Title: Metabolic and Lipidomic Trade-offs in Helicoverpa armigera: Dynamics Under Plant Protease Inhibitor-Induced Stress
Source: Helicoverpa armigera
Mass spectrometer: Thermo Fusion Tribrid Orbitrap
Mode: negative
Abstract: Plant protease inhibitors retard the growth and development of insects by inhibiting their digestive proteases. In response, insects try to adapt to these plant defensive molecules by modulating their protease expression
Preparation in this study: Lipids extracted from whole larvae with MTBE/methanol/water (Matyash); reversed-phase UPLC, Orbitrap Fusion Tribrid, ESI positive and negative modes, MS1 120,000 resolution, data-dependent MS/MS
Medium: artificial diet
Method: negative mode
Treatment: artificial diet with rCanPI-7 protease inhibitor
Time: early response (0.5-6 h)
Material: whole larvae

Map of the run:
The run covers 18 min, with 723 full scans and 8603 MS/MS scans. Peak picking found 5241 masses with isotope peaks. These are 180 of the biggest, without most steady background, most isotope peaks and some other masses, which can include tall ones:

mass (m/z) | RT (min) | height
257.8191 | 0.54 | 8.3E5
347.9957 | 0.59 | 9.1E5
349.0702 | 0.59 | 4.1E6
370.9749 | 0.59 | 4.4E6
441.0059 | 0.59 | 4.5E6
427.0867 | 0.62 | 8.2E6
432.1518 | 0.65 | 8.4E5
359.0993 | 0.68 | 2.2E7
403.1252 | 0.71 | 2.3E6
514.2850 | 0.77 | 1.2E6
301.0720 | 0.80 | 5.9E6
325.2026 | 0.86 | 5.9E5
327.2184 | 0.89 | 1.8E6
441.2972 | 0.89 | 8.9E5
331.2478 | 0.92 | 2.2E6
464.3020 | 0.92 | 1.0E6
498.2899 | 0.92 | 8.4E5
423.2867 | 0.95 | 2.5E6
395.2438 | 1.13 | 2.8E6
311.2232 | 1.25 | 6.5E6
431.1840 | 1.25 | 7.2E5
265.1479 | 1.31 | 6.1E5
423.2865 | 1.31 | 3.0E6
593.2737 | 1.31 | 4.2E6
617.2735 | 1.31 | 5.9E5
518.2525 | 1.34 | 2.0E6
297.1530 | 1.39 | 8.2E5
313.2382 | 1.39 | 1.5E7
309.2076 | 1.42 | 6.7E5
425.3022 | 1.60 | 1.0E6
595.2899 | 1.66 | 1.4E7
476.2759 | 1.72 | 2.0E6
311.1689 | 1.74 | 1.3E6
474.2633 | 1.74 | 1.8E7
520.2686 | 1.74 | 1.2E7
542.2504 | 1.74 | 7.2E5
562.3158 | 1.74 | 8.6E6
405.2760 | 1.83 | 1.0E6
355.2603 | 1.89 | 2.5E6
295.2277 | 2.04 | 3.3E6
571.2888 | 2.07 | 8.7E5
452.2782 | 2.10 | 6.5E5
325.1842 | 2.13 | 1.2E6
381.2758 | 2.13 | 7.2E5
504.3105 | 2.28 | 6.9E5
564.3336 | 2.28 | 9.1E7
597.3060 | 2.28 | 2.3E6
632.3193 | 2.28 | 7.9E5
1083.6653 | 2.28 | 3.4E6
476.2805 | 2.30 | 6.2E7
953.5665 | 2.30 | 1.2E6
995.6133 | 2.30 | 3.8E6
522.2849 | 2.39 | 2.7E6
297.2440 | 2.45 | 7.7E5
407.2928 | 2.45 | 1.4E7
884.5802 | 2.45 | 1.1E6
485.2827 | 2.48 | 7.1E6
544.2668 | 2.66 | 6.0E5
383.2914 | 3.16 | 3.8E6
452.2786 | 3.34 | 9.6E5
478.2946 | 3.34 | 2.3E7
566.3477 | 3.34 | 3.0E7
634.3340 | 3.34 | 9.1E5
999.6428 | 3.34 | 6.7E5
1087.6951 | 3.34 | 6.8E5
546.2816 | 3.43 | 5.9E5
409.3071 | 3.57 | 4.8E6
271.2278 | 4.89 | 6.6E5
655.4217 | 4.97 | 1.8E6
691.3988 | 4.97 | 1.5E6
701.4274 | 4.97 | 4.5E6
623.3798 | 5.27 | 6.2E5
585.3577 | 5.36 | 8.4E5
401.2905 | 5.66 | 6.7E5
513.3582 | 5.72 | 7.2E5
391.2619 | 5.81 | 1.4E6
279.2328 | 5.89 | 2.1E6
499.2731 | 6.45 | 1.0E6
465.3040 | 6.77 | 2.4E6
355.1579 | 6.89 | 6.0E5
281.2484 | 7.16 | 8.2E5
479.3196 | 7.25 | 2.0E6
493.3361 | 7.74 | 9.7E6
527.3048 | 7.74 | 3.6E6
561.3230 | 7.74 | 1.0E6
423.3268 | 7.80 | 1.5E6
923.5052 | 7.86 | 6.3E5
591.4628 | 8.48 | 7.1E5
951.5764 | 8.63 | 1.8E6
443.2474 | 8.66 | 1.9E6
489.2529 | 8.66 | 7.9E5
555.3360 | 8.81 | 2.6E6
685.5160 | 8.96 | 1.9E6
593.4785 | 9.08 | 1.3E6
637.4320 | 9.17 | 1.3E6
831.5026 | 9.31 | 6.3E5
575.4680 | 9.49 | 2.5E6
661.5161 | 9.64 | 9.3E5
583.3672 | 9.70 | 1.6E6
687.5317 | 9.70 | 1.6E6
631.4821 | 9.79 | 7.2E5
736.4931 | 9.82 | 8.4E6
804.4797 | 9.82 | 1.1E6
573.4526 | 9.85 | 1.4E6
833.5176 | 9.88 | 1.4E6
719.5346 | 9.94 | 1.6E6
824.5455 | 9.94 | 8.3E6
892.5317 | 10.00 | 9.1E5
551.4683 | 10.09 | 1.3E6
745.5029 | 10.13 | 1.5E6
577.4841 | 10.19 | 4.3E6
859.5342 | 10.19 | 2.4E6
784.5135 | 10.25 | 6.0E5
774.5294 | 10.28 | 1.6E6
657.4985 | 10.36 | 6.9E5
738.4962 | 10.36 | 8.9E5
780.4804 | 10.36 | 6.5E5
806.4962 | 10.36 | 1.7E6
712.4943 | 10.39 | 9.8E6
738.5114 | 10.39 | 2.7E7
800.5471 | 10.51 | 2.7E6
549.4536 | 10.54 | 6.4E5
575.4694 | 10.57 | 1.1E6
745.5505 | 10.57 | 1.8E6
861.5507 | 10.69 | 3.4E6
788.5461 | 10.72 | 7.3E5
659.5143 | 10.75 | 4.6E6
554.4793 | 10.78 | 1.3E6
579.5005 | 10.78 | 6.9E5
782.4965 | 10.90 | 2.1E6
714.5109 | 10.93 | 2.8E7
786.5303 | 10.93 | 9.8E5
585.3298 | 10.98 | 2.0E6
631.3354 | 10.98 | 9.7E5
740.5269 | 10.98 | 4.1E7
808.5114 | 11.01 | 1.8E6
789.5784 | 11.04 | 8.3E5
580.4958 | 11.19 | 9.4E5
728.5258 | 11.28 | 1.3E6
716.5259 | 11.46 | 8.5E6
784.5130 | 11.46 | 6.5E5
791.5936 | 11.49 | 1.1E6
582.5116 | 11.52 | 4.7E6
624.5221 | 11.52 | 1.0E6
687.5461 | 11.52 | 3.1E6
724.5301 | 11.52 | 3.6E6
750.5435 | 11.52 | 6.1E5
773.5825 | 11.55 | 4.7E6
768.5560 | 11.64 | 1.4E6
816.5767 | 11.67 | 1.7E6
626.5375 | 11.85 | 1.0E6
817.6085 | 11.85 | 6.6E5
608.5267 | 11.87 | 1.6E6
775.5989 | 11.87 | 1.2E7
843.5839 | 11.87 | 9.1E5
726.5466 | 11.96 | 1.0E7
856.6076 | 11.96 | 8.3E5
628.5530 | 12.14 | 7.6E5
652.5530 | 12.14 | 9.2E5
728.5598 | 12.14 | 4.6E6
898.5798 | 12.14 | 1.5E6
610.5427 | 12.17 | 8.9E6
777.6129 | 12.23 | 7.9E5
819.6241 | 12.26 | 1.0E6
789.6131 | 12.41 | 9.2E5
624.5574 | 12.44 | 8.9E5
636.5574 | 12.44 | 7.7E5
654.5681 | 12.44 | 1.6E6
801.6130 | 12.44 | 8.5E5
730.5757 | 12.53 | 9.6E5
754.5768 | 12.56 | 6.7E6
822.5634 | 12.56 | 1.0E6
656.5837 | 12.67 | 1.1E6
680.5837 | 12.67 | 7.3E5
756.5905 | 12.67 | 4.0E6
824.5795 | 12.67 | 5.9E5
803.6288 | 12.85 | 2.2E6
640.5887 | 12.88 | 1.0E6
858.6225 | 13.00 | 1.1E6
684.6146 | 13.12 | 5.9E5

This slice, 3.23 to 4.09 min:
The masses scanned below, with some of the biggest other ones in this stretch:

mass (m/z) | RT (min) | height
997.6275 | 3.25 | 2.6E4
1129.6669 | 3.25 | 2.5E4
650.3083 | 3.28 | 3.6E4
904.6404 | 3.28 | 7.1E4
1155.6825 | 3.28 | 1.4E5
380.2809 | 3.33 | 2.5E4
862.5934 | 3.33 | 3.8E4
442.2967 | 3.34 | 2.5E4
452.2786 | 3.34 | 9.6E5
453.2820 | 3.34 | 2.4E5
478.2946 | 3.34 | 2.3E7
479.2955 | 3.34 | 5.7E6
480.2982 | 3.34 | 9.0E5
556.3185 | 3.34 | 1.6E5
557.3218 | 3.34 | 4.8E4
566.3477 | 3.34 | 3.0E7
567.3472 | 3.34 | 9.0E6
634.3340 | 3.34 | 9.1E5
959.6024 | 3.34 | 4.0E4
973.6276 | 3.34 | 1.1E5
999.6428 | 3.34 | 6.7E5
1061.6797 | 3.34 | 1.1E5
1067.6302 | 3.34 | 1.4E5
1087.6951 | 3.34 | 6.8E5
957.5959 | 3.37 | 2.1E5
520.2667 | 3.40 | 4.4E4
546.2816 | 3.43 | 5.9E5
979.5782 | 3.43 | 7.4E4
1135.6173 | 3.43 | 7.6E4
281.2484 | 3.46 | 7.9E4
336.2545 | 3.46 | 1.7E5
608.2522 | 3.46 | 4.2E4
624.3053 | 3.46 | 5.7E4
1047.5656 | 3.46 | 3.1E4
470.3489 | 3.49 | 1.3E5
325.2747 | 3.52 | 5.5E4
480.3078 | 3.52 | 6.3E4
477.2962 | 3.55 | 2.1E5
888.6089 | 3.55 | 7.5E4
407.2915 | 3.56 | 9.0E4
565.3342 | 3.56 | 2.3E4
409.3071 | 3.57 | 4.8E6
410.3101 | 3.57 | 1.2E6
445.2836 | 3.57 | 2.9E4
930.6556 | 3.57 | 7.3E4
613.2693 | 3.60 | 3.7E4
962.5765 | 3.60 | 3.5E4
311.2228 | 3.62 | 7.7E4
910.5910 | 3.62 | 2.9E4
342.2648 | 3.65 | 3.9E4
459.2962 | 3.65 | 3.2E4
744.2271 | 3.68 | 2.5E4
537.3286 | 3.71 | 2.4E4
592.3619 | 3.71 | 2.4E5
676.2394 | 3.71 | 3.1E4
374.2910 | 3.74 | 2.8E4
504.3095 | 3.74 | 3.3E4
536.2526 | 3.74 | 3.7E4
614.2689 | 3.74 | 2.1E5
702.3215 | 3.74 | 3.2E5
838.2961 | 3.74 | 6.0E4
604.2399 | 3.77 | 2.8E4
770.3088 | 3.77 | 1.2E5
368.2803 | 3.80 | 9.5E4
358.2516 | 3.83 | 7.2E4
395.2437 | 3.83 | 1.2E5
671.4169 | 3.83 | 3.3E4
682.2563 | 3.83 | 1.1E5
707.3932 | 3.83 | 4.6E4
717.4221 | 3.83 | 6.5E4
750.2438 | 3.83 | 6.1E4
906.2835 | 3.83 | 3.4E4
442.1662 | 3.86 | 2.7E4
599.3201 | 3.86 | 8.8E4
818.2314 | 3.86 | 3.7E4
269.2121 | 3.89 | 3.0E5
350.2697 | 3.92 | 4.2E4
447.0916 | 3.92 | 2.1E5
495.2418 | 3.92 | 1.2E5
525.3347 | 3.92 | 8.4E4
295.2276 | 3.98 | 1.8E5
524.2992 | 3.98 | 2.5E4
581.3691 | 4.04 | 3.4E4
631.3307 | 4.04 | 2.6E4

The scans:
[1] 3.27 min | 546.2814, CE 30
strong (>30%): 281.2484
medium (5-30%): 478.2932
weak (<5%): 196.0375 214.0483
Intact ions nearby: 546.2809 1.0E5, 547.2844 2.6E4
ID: A weak lead: LPE 18:1, C23H46NO7P, [M-H+HCOONa]-. This ion alone may not settle the call.
Peak assignments:
- 281.2484: C18H33O2-

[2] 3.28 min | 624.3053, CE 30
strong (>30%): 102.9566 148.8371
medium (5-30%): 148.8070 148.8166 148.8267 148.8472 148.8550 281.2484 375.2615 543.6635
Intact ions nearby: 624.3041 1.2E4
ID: Best ion formula, uncertain: C27H53ClNNaO9P-. This ion alone may not settle the call.
Peak assignments:
- 281.2484: C18H33O2-

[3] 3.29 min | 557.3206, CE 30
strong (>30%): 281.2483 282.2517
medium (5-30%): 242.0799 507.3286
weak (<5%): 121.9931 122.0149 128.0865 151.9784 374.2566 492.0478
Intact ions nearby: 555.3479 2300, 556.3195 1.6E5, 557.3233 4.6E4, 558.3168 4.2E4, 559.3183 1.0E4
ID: The ion is C26H52ClNO7P-. The selected precursor is its M+1 isotope peak.

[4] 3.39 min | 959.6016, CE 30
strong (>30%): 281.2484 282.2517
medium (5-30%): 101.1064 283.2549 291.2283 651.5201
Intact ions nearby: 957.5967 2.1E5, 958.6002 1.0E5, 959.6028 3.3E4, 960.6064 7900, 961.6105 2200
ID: Best ion formula, uncertain: C46H91N2O14P2-. The selected precursor is its M+2 isotope peak.

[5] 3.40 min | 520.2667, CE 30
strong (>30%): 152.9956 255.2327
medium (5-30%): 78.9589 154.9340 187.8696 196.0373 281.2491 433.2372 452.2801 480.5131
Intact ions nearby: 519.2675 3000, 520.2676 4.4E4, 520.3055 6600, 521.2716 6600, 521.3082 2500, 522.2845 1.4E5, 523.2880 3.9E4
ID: A weak lead: LPS 18:2, C24H44NO9P, [M-H]-.
Peak assignments:
- 78.9589: O3P-
- 152.9956: C3H6O5P-
- 196.0373: C5H11NO5P-
- 255.2327: C16H31O2-
- 281.2491: C18H33O2-
- 433.2372: C21H38O7P- loss of C3H5NO2

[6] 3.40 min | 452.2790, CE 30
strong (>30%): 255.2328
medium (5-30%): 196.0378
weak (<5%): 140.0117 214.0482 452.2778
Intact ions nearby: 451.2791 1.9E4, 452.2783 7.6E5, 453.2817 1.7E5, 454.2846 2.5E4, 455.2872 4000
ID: Probably LPE 16:0, C21H44NO7P, as [M-H]-.
Peak assignments:
- 196.0378: C5H11NO5P-
- 255.2328: C16H31O2- loss of C5H12NO5P
- 452.2778: C21H43NO7P- precursor

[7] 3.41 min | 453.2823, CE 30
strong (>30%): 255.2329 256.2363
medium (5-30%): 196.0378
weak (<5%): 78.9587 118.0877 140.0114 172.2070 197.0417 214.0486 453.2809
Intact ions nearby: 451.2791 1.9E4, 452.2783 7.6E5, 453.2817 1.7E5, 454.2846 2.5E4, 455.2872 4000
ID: The ion is C21H43NO7P-. The selected precursor is its M+1 isotope peak.

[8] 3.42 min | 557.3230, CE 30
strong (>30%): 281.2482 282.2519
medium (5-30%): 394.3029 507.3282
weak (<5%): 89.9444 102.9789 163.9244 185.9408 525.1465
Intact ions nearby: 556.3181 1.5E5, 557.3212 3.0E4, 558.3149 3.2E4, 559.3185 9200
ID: Best ion formula, uncertain: C26H52ClNO7P-. The selected precursor is its M+1 isotope peak.

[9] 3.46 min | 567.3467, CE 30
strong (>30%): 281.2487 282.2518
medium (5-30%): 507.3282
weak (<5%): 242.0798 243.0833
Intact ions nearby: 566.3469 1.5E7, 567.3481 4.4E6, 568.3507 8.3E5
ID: Best ion formula, uncertain: C27H53NO9P-. The selected precursor is its M+1 isotope peak.

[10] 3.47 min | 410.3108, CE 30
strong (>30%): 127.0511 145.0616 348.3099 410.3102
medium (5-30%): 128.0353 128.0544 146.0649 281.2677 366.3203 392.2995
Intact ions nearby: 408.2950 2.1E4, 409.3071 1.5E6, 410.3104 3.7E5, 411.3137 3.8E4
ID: The ion is C23H41N2O4-. Class: Carboxylic acids and derivatives. The selected precursor is its M+1 isotope peak.

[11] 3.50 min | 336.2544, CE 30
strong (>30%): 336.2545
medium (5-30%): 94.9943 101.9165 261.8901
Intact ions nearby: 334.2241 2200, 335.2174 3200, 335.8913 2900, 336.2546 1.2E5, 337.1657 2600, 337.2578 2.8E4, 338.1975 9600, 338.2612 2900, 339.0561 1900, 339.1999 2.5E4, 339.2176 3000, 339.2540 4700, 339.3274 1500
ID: Best ion formula, uncertain: C20H34NO3-. A better scan would help confirm this.

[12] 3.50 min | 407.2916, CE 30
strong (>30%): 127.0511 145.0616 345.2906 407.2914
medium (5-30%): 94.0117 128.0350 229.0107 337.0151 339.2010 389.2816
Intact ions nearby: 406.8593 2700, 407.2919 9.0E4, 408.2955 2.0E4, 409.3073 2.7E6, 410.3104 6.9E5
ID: Ion C23H39N2O4-, likely [M-H]- of C23H40N2O4; structure open. Class: Carboxylic acids and derivatives.
Peak assignments:
- 127.0511: C5H7N2O2-
- 128.0350: C5H6NO3-
- 145.0616: C5H9N2O3-
- 345.2906: C22H37N2O- loss of CH2O3
- 389.2816: C23H37N2O3- loss of H2O
- 407.2914: C23H39N2O4- precursor

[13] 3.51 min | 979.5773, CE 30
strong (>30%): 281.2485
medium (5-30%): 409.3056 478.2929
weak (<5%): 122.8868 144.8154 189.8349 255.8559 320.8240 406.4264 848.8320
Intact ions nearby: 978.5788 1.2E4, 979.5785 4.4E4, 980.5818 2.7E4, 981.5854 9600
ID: This mass peaks at the same time as that of scan 1, and the two masses fit one molecule, C23H46NO7P, as [M-H+HCOONa]- there and [2M+Na-2H]- here. That would make the ion C46H90N2NaO14P2-.
Peak assignments:
- 281.2485: C18H33O2-

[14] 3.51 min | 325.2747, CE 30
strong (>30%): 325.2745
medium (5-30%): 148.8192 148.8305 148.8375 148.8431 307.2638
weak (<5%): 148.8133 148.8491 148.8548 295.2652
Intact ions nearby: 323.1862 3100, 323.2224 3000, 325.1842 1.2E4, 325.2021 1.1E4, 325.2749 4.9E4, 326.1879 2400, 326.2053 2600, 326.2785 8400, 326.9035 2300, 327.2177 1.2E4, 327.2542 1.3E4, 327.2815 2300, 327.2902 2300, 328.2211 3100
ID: Ion C20H37O3-, likely [M-H]- of C20H38O3; structure open.

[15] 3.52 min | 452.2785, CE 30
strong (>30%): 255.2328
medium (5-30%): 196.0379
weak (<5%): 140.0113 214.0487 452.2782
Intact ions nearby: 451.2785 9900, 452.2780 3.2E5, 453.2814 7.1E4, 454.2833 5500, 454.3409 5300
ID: Probably LPE 16:0, C21H44NO7P, as [M-H]-.
Peak assignments:
- 196.0379: C5H11NO5P-
- 255.2328: C16H31O2- loss of C5H12NO5P
- 452.2782: C21H43NO7P- precursor

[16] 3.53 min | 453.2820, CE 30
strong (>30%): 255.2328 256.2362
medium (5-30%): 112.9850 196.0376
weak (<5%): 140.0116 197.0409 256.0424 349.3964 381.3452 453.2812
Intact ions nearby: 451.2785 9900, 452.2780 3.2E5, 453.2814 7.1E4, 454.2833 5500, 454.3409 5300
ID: The ion is C21H43NO7P-. The selected precursor is its M+1 isotope peak.

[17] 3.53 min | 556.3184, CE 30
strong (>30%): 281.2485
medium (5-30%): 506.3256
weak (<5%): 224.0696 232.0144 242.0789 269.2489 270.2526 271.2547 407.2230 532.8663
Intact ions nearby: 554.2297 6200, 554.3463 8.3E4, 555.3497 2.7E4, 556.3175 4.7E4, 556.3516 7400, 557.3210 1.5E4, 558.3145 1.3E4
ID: A weak lead: LPC 18:1, C26H52NO7P, [M+Cl]-.
Peak assignments:
- 281.2485: C18H33O2-

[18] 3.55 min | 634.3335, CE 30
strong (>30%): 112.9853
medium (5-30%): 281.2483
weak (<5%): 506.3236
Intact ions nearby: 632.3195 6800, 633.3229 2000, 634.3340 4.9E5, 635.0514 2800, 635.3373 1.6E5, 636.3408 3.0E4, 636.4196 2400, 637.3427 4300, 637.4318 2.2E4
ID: Elutes with scan 17, and the two masses fit one molecule, C26H52NO7P, as [M+Cl]- there and [M+CF3COO]- here. Going by this scan only: Best ion formula, uncertain: C28H54NNaO11P-. This ion alone may not settle the call.
Peak assignments:
- 112.9853: C2H2NaO4-
- 281.2483: C18H33O2-

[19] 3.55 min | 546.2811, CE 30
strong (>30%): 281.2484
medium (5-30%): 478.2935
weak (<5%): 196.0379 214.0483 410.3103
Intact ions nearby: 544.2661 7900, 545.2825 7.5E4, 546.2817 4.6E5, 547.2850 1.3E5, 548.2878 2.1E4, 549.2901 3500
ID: A weak lead: LPE 18:1, C23H46NO7P, [M-H+HCOONa]-. This ion alone may not settle the call.
Peak assignments:
- 281.2484: C18H33O2-

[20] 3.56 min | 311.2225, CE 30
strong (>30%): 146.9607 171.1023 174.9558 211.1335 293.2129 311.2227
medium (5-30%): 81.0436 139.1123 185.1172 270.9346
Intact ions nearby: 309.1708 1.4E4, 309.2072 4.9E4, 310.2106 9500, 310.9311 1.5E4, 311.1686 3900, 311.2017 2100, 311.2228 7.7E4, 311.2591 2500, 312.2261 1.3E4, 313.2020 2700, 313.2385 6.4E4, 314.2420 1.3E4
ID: Best ion formula, uncertain: C18H31O4-. Possibly formed in the source.

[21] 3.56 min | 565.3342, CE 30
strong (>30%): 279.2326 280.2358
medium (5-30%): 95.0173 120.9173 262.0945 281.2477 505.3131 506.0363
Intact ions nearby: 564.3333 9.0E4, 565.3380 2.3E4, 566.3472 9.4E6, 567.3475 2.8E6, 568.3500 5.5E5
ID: The ion is C27H51NO9P-. The selected precursor is its M+1 isotope peak.

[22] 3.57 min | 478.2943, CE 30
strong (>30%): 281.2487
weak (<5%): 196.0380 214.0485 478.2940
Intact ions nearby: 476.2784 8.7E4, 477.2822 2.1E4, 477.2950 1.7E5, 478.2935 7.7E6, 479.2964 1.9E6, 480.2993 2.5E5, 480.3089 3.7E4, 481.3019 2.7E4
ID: This mass peaks at the same time as that of scan 1, and the two masses fit one molecule, C23H46NO7P, as [M-H+HCOONa]- there and [M-H]- here. A weak lead: LPE 18:1, C23H46NO7P, [M-H]-.
Peak assignments:
- 281.2487: C18H33O2- loss of C5H12NO5P
- 478.2940: C23H45NO7P- precursor

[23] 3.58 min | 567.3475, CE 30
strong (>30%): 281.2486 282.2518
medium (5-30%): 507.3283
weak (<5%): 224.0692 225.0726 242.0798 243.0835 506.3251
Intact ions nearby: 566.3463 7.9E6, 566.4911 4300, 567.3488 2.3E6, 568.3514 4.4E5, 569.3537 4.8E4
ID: Best ion formula, uncertain: C27H53NO9P-. The selected precursor is its M+1 isotope peak.

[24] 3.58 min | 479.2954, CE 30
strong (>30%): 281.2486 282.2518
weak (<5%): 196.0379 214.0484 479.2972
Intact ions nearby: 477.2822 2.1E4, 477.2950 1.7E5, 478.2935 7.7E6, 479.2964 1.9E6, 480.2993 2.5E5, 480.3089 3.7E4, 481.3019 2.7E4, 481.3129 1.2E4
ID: The ion is C23H45NO7P-. The selected precursor is its M+1 isotope peak.

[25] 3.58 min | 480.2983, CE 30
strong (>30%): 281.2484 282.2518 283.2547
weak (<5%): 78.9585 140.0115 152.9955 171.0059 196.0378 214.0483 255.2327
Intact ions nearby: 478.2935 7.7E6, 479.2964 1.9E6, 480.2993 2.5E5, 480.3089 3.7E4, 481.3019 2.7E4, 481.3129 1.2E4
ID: A weak lead: LPE 18:1, C23H46NO7P, [M-H]-. The selected precursor is its M+2 isotope peak.

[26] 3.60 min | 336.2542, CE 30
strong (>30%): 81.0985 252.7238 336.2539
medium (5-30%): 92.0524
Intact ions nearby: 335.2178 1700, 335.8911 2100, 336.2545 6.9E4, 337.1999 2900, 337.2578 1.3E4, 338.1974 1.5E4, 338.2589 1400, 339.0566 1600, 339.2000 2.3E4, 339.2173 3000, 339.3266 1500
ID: Best ion formula, uncertain: C20H34NO3-. A better scan would help confirm this.

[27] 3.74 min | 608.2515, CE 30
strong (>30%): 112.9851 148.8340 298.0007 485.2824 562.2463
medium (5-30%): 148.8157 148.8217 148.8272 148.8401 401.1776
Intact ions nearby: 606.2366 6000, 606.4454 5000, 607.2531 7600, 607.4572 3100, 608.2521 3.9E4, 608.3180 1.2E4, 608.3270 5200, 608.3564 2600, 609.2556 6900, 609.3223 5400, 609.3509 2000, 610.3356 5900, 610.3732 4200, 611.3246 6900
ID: Precursor loses CH2O2 to 562.2463. Formula: undetermined. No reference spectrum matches.

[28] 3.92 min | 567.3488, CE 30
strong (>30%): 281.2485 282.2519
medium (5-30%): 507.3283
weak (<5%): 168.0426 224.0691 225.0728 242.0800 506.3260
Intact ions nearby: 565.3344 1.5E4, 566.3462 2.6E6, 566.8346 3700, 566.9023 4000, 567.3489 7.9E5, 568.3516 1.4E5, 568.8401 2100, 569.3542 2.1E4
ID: The ion is C27H53NO9P-. The selected precursor is its M+1 isotope peak.

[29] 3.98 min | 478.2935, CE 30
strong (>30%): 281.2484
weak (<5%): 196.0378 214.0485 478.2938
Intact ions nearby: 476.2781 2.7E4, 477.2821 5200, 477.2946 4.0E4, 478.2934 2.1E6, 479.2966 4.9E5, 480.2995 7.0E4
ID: This mass peaks at the same time as that of scan 1, and the two masses fit one molecule, C23H46NO7P, as [M-H+HCOONa]- there and [M-H]- here. A weak lead: LPE 18:1, C23H46NO7P, [M-H]-.
Peak assignments:
- 196.0378: C5H11NO5P-
- 281.2484: C18H33O2- loss of C5H12NO5P
- 478.2938: C23H45NO7P- precursor

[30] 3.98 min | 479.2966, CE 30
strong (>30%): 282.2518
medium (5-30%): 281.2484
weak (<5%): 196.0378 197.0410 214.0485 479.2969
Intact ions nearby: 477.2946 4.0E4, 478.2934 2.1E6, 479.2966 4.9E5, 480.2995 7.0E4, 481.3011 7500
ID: The ion is C23H45NO7P-. The selected precursor is its M+1 isotope peak.

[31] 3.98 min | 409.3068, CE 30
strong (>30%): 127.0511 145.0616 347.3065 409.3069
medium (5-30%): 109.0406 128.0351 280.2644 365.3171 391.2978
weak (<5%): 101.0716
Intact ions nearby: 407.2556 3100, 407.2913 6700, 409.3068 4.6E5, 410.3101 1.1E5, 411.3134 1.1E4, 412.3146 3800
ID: A weak lead: FA 18:1 amide of glutamine, C23H42N2O4, [M-H]-.
Peak assignments:
- 101.0716: C4H9N2O-
- 109.0406: C5H5N2O-
- 127.0511: C5H7N2O2-
- 128.0351: C5H6NO3-
- 145.0616: C5H9N2O3-
- 280.2644: C18H34NO- loss of C5H7NO3
- 347.3065: C22H39N2O- loss of CH2O3
- 365.3171: C22H41N2O2- loss of CO2
- 391.2978: C23H39N2O3- loss of H2O
- 409.3069: C23H41N2O4- precursor

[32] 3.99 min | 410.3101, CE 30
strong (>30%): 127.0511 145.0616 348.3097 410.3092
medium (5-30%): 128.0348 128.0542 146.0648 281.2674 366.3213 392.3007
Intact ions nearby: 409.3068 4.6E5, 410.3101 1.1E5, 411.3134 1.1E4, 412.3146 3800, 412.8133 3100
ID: The ion is C23H41N2O4-. Class: Carboxylic acids and derivatives. The selected precursor is its M+1 isotope peak.

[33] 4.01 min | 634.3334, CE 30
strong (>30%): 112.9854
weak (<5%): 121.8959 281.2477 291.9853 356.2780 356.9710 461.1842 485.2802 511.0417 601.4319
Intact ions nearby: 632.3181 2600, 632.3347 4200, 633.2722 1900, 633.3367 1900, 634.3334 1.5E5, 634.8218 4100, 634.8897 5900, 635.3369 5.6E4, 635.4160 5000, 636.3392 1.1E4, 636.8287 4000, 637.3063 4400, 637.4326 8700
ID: This mass peaks at the same time as that of scan 17, and the two masses fit one molecule, C26H52NO7P, as [M+Cl]- there and [M+CF3COO]- here. Without that clue: Best ion formula, uncertain: C28H54NNaO11P-. This ion alone may not settle the call.
Peak assignments:
- 112.9854: C2H2NaO4-

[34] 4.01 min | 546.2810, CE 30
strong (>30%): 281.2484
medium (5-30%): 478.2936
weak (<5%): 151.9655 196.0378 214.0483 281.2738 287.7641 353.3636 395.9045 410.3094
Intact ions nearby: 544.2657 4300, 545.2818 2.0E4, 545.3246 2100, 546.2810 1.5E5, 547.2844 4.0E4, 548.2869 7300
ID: Probably LPE 18:1, C23H46NO7P, as [M-H+HCOONa]-. This ion alone may not settle the call.
Peak assignments:
- 281.2484: C18H33O2-

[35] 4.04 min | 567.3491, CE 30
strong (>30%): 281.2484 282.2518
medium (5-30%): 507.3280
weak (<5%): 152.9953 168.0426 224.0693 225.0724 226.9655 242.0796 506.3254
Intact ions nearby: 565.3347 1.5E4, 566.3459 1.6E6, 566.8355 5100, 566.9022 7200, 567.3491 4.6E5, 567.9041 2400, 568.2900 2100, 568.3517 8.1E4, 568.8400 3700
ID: The ion is C27H53NO9P-. The selected precursor is its M+1 isotope peak.

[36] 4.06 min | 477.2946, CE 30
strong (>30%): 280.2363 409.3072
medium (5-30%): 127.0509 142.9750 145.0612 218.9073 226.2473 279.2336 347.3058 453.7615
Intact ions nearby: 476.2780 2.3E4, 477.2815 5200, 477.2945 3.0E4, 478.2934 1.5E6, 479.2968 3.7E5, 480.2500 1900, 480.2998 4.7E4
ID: Elutes with scan 31, and the two masses fit one molecule, C23H42N2O4, as [M-H]- there and [M-H+HCOONa]- here. Going by this scan only: Formula: undetermined. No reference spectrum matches.

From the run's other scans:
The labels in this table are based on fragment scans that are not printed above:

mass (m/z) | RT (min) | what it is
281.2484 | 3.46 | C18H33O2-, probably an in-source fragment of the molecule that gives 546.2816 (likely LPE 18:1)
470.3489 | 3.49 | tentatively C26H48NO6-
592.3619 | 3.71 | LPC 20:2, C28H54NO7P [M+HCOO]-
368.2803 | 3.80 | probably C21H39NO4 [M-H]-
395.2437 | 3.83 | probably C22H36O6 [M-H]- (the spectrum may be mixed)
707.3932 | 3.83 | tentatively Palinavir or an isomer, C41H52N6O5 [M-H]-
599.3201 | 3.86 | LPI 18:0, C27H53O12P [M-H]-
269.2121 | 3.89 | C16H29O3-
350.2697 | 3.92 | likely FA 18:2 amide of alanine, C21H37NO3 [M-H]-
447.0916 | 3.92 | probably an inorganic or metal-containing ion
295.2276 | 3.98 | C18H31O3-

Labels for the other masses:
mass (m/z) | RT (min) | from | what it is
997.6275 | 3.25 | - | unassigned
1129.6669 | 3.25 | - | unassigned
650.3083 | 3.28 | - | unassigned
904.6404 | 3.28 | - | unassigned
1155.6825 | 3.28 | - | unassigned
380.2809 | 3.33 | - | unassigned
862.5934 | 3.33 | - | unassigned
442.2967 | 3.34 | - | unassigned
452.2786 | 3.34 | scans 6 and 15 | likely LPE 16:0, C21H44NO7P [M-H]-
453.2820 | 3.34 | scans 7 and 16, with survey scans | probably an isotope peak of 452.2786
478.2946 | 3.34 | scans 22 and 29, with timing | probably [M-H]- of the molecule that gives 546.2816 (likely LPE 18:1)
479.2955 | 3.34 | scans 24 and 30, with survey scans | probably an isotope peak of 478.2946
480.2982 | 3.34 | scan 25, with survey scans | probably an isotope peak of 478.2946
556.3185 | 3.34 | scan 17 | tentatively LPC 18:1, C26H52NO7P [M+Cl]-
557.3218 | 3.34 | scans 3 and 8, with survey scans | probably an isotope peak of 556.3185
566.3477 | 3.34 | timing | probably [M+HCOO]- of the molecule that gives 556.3185 (tentatively LPC 18:1)
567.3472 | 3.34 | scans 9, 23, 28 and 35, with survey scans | probably an isotope peak of 566.3477
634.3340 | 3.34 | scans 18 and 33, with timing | tentatively C28H54NNaO11P-, though it may just be [M+CF3COO]- of the molecule that gives 556.3185 (tentatively LPC 18:1)
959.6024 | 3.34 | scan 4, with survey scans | probably an isotope peak of 957.5959
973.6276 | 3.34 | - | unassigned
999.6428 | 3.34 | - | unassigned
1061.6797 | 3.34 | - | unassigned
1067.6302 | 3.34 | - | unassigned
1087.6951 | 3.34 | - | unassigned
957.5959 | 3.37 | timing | probably [2M-H]- of the molecule that gives 546.2816 (likely LPE 18:1)
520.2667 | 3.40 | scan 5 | tentatively LPS 18:2, C24H44NO9P [M-H]-
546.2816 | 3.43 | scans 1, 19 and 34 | likely LPE 18:1, C23H46NO7P [M-H+HCOONa]-
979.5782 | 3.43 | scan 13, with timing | probably [2M+Na-2H]- of the molecule that gives 546.2816 (likely LPE 18:1)
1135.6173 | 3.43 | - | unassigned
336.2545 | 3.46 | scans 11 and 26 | tentatively C20H34NO3-
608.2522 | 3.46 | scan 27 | unassigned
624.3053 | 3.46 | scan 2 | tentatively C27H53ClNNaO9P-
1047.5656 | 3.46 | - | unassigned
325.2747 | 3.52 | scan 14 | probably C20H38O3 [M-H]-
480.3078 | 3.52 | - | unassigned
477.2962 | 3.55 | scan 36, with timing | probably [M-H+HCOONa]- of the molecule that gives 409.3071 (tentatively FA 18:1 amide of glutamine)
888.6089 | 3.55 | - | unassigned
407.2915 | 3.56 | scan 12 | probably C23H40N2O4 [M-H]-
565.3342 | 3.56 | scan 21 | perhaps an isotope peak of C27H51NO9P-
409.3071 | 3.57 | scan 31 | tentatively FA 18:1 amide of glutamine, C23H42N2O4 [M-H]-
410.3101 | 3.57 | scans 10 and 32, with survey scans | probably an isotope peak of 409.3071
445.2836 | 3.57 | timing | probably [M+Cl]- of the molecule that gives 409.3071 (tentatively FA 18:1 amide of glutamine)
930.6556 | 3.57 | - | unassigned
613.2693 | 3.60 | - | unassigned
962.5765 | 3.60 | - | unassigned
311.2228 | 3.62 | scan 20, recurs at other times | tentatively C18H31O4- (perhaps background, or a peak's tail)
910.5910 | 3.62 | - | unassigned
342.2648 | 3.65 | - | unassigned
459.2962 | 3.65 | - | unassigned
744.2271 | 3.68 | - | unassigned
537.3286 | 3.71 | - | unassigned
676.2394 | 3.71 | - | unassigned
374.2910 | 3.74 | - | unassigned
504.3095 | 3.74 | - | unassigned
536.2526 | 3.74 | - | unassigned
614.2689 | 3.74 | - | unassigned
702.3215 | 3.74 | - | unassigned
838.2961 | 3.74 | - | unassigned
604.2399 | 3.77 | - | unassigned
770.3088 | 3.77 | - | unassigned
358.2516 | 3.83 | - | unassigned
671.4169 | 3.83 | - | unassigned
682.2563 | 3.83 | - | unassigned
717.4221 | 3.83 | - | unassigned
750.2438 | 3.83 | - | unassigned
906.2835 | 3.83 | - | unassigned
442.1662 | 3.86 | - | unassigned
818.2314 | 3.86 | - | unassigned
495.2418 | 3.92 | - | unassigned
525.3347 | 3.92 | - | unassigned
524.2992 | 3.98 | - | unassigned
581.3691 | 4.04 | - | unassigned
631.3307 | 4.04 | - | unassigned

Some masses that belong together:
- At 3.34 min, 2 masses probably come from one molecule, tentatively LPC 18:1 (C26H52NO7P): 556.3185 [M+Cl]- and 566.3477 [M+HCOO]-.
- At 3.43 min, 5 masses probably come from one molecule, likely LPE 18:1 (C23H46NO7P): 546.2816 [M-H+HCOONa]-, 478.2946 [M-H]-, 957.5959 [2M-H]-, 979.5782 [2M+Na-2H]- and 281.2484 fragment.
- At 3.57 min, 3 masses probably come from one molecule, tentatively FA 18:1 amide of glutamine (C23H42N2O4): 409.3071 [M-H]-, 445.2836 [M+Cl]- and 477.2962 [M-H+HCOONa]-.